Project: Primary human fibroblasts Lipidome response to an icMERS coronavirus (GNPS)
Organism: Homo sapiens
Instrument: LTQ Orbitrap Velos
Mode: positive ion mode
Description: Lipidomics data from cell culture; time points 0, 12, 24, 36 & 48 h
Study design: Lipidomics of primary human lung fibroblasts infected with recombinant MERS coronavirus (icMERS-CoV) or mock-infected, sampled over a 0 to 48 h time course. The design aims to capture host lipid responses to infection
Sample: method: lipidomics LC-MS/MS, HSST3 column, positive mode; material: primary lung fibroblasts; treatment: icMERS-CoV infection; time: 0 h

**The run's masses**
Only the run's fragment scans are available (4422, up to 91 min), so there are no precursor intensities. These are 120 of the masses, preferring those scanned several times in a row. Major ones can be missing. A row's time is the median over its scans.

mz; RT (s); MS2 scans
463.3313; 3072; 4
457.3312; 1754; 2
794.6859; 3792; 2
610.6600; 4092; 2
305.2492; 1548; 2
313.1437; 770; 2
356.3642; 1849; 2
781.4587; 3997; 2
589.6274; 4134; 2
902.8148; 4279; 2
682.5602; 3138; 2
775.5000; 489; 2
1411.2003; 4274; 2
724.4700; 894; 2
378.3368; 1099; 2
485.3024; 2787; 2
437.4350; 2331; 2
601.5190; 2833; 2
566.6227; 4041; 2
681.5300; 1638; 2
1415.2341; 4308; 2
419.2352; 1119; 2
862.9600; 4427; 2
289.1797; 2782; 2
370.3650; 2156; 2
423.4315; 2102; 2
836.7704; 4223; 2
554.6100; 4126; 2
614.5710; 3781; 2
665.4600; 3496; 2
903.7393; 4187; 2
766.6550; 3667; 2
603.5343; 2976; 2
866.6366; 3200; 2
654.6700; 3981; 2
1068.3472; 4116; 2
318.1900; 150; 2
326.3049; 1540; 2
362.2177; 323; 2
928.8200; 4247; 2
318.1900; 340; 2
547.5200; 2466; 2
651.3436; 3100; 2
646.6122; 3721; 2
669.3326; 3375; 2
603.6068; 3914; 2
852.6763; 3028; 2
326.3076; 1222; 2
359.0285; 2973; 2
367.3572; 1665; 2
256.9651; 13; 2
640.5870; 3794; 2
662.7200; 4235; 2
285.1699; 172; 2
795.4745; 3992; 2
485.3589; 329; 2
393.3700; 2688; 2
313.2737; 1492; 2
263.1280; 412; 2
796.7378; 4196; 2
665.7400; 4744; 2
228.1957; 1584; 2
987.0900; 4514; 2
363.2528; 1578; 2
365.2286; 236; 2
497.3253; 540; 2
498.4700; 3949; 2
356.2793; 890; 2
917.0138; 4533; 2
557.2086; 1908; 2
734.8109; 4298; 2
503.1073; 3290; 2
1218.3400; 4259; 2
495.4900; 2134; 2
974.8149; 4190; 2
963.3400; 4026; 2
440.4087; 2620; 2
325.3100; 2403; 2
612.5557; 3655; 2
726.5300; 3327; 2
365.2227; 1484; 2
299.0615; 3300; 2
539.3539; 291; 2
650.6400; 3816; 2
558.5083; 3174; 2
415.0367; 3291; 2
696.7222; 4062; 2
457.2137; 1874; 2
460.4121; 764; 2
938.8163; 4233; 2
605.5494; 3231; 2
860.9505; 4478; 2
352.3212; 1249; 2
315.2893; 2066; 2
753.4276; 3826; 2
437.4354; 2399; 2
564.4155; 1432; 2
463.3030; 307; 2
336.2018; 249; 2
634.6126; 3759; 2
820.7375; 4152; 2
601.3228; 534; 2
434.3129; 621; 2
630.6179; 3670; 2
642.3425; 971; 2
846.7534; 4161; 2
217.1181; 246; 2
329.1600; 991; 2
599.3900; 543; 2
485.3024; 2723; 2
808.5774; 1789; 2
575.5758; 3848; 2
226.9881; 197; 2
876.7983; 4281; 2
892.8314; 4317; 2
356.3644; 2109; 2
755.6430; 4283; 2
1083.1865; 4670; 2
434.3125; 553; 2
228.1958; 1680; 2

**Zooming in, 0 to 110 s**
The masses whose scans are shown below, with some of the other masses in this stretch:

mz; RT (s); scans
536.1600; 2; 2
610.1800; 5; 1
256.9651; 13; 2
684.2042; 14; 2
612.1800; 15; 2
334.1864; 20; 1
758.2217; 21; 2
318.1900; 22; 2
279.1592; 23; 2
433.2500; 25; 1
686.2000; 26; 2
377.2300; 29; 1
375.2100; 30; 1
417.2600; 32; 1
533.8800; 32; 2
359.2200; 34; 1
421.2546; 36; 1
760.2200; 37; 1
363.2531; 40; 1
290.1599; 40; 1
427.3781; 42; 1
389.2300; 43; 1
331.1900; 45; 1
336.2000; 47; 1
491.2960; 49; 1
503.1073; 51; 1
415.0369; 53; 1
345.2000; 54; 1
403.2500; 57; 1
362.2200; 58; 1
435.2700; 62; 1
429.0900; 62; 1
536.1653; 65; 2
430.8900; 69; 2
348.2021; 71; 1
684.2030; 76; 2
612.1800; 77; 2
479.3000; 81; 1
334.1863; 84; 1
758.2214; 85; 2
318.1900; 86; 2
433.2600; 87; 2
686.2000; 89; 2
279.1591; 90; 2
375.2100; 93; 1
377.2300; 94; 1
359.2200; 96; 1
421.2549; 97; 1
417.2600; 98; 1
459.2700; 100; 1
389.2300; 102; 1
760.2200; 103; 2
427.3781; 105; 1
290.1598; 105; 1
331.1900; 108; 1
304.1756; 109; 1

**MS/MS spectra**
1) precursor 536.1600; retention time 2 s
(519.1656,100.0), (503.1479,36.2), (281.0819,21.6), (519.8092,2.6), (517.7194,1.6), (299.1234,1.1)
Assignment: Reads as siloxane background ion. This scan alone may not settle the call. Estimated probability 0.93.

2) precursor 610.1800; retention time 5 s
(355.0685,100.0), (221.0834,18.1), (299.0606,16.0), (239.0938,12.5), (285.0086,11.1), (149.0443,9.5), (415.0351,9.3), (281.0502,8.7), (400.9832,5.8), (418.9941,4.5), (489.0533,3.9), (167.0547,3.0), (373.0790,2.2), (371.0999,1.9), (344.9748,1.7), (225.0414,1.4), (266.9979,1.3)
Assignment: Reads as siloxane background ion. This scan alone may not settle the call. Estimated probability 0.85.

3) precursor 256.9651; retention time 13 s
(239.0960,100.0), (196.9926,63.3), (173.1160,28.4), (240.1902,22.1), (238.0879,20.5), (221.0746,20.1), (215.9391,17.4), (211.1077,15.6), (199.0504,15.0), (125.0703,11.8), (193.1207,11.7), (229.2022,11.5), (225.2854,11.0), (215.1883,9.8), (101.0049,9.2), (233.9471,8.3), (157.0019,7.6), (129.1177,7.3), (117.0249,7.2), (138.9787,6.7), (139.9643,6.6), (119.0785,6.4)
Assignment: Reads as inorganic or metal-containing ion. This scan alone may not settle the call. Estimated probability 0.78.

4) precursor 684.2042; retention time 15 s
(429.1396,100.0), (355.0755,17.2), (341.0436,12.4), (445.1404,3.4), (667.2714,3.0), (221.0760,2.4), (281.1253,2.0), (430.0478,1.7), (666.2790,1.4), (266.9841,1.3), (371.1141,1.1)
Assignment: Reads as siloxane background ion. This scan alone may not settle the call. Estimated probability 0.93.

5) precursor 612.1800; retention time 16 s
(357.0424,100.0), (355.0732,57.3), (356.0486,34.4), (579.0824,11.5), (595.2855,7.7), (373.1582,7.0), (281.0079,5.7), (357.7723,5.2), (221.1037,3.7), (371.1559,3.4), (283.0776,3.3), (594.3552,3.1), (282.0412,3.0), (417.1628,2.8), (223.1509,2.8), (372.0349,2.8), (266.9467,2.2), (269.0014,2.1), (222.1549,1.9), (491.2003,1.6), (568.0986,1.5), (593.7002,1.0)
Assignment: Reads as siloxane background ion. Estimated probability 0.95.

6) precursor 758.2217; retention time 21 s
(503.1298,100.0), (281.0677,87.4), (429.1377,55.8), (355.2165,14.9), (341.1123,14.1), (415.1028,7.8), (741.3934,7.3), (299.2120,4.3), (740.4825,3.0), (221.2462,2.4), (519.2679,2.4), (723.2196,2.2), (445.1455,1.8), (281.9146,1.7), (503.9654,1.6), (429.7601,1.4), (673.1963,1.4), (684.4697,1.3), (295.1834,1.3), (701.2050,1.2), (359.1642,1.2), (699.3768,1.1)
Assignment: Reads as siloxane background ion. This scan alone may not settle the call. Estimated probability 0.93.

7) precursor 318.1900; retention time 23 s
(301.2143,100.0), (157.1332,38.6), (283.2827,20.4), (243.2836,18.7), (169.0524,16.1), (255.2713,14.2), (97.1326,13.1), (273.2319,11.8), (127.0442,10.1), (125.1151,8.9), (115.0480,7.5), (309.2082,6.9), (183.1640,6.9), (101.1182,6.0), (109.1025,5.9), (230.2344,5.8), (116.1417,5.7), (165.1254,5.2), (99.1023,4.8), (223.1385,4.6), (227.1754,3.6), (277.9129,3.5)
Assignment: The ion is C15H28NO6+. This scan alone may not settle the call. Much of the strong signal is not assigned to this ion.

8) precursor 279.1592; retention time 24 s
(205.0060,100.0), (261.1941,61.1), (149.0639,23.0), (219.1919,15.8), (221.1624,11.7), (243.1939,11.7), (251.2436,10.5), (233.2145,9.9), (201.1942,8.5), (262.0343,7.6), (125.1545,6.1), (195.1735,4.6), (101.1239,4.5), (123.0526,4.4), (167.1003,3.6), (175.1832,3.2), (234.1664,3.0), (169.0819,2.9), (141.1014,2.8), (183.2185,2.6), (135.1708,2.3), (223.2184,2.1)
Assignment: Tentative composition C16H23O4+. This scan alone may not settle the call. Much of the strong signal is not assigned to this ion.

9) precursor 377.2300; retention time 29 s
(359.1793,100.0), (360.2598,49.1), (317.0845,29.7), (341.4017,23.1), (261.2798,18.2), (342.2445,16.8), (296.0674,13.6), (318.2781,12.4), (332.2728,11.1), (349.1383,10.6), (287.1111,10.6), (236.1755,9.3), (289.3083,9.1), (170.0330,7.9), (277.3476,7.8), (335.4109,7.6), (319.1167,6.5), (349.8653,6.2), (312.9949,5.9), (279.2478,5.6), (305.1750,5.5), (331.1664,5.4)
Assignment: Tentative composition C20H34NaO5+. This scan alone may not settle the call. Much of the strong signal is not assigned to this ion.

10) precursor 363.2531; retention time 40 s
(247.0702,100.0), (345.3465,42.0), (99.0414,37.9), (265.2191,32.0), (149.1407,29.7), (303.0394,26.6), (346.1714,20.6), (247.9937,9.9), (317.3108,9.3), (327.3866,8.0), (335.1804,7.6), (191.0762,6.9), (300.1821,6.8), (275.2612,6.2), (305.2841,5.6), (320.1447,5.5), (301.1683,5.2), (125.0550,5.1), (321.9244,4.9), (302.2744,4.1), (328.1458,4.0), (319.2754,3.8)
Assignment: Tentative composition C22H35O4+. Much of the strong signal is not assigned to this ion.

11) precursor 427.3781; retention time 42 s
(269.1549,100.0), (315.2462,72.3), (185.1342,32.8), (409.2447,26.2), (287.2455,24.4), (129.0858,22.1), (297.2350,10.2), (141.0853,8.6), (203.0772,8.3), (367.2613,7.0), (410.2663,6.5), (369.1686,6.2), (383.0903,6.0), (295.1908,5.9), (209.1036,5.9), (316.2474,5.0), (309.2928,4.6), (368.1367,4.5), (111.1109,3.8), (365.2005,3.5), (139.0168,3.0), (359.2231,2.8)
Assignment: Tentative composition C26H51O4+. This scan alone may not settle the call. Much of the strong signal is not assigned to this ion.

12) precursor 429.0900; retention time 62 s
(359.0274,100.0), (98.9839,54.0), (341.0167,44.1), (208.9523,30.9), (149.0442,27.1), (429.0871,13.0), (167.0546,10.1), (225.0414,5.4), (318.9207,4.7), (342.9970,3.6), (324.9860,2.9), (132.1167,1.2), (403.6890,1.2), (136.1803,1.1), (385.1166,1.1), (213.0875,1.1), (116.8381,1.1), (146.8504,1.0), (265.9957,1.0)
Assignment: Reads as siloxane background ion. Estimated probability 0.95.

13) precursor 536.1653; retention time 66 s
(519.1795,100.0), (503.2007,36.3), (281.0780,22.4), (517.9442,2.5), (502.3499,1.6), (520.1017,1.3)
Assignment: Reads as siloxane background ion. This scan alone may not settle the call. Estimated probability 0.93.

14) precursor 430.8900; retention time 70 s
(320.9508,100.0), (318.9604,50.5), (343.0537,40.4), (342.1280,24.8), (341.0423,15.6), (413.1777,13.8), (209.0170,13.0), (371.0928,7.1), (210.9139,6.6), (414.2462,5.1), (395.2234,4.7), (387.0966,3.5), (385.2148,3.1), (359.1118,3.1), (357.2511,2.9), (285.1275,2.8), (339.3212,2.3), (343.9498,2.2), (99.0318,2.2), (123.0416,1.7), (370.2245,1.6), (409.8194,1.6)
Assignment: Reads as inorganic or metal-containing ion. This scan alone may not settle the call. Estimated probability 0.76.

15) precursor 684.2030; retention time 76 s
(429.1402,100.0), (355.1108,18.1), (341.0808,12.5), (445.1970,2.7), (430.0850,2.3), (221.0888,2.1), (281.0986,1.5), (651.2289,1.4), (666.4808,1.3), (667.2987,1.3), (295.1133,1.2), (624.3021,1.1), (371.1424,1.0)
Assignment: Reads as siloxane background ion. This scan alone may not settle the call. Estimated probability 0.93.

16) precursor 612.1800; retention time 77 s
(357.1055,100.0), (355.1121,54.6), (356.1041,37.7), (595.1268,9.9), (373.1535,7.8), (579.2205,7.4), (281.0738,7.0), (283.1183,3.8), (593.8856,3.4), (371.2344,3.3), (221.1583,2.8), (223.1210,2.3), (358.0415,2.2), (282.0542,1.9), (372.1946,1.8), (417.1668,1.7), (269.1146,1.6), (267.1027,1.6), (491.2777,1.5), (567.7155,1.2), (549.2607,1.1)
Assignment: Reads as siloxane background ion. This scan alone may not settle the call. Estimated probability 0.91.

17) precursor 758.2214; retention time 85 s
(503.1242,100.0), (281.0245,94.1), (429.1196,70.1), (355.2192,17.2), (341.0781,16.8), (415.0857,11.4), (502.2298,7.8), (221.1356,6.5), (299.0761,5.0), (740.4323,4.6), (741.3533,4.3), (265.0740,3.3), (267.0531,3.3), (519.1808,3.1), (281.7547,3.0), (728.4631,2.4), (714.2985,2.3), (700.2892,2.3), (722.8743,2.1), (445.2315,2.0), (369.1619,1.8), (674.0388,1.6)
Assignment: Reads as siloxane background ion. This scan alone may not settle the call. Estimated probability 0.93.

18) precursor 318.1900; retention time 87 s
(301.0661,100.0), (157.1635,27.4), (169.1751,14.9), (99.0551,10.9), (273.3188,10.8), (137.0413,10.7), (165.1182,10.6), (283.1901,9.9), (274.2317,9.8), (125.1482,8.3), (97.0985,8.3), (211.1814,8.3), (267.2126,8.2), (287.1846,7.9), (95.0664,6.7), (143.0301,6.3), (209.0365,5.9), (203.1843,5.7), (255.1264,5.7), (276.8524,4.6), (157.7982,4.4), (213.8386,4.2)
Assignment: The ion is C15H28NO6+. This scan alone may not settle the call. Much of the strong signal is not assigned to this ion.

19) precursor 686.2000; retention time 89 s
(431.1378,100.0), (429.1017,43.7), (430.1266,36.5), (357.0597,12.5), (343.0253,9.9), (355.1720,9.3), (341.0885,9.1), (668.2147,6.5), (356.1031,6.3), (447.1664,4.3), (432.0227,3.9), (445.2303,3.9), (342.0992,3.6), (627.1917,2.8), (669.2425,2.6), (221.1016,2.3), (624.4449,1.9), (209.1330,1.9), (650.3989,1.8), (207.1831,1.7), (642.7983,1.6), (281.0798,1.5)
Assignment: Reads as siloxane background ion. This scan alone may not settle the call. Estimated probability 0.93.

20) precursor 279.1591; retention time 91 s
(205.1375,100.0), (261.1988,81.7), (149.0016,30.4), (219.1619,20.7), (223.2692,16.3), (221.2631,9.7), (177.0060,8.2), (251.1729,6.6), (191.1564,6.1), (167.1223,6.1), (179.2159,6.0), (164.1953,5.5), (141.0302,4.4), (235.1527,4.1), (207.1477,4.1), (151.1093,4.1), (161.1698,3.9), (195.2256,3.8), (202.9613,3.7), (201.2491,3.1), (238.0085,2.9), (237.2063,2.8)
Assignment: The ion is C16H23O4+. This scan alone may not settle the call. Much of the strong signal is not assigned to this ion.

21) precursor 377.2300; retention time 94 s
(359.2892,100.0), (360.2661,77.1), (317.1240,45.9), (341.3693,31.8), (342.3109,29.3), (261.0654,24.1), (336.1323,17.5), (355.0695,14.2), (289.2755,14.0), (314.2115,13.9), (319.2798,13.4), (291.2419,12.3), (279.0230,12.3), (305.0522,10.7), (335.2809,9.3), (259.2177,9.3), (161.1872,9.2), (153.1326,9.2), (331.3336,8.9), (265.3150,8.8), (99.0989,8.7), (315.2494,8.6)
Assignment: Tentative composition C20H34NaO5+. This scan alone may not settle the call. Much of the strong signal is not assigned to this ion.

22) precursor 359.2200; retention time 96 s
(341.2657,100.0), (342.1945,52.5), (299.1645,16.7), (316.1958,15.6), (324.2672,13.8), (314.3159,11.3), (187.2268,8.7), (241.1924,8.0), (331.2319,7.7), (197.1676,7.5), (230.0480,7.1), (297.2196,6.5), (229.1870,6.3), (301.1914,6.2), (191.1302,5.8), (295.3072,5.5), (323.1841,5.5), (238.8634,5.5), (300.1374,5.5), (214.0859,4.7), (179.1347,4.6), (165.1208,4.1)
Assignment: Tentative composition C22H31O4+. This scan alone may not settle the call. Much of the strong signal is not assigned to this ion.

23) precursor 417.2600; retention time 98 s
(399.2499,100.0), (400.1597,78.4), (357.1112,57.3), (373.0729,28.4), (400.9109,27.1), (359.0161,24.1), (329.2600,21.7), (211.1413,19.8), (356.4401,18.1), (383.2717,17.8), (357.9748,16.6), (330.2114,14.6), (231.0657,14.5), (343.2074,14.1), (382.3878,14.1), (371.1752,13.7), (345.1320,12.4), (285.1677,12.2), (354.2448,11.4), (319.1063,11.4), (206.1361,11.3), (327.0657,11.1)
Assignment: Losses from the precursor: H2O to 399.2499, H2S to 383.2717. Formula: undetermined. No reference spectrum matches.

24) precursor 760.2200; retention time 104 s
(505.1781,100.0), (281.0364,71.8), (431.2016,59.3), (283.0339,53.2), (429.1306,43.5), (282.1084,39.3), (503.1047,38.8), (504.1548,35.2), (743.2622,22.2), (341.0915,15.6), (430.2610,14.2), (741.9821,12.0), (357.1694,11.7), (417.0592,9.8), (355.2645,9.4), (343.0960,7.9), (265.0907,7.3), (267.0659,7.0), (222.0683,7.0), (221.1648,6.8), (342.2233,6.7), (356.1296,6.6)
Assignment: Reads as siloxane background ion. This scan alone may not settle the call. Estimated probability 0.93.

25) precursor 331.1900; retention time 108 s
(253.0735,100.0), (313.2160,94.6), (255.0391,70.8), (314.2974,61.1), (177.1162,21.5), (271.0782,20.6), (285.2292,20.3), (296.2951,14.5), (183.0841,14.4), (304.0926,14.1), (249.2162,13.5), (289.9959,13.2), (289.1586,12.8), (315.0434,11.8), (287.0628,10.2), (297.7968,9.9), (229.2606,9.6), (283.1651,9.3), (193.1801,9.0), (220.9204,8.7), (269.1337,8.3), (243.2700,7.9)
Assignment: Tentative composition C20H27O4+. This scan alone may not settle the call. Much of the strong signal is not assigned to this ion.

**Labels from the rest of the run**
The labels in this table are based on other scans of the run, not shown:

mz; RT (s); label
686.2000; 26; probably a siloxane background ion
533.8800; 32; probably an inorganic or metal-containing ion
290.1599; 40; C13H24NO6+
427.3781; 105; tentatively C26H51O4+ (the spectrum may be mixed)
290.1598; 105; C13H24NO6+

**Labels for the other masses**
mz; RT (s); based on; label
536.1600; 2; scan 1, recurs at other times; probably a siloxane background ion (perhaps background, or a peak's tail)
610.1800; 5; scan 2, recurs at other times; probably a siloxane background ion (perhaps background, or a peak's tail)
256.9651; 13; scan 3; probably an inorganic or metal-containing ion
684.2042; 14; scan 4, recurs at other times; probably a siloxane background ion (perhaps background, or a peak's tail)
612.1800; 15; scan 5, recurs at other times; probably a siloxane background ion (perhaps background, or a peak's tail)
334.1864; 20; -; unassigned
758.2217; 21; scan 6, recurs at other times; probably a siloxane background ion (perhaps background, or a peak's tail)
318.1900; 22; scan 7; probably C15H28NO6+ (the spectrum may be mixed)
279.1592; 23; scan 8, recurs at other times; tentatively C16H23O4+ (the spectrum may be mixed) (perhaps background, or a peak's tail)
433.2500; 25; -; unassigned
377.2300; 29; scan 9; tentatively C20H34NaO5+ (the spectrum may be mixed)
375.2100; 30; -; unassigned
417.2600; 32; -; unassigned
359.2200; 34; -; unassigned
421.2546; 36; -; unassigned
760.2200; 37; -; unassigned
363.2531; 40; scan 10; tentatively C22H35O4+ (the spectrum may be mixed)
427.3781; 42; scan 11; tentatively C26H51O4+ (the spectrum may be mixed)
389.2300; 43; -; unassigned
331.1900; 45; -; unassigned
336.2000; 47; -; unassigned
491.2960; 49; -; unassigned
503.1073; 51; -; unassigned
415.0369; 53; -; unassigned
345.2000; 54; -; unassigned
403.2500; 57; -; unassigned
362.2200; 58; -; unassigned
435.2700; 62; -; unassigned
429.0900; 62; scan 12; probably a siloxane background ion
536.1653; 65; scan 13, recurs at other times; probably a siloxane background ion (perhaps background, or a peak's tail)
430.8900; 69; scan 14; probably an inorganic or metal-containing ion
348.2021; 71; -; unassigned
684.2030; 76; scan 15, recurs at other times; probably a siloxane background ion (perhaps background, or a peak's tail)
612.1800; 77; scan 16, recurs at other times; probably a siloxane background ion (perhaps background, or a peak's tail)
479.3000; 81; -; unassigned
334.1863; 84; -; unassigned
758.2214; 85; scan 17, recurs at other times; probably a siloxane background ion (perhaps background, or a peak's tail)
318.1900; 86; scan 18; probably C15H28NO6+ (the spectrum may be mixed)
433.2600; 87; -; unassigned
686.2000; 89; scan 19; probably a siloxane background ion
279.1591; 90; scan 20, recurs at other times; probably C16H23O4+ (the spectrum may be mixed) (perhaps background, or a peak's tail)
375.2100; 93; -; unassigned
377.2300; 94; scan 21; tentatively C20H34NaO5+ (the spectrum may be mixed)
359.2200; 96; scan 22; tentatively C22H31O4+ (the spectrum may be mixed)
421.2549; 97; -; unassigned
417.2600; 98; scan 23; unassigned
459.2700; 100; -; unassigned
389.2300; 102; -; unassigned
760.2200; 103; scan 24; probably a siloxane background ion
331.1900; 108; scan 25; tentatively C20H27O4+ (the spectrum may be mixed)
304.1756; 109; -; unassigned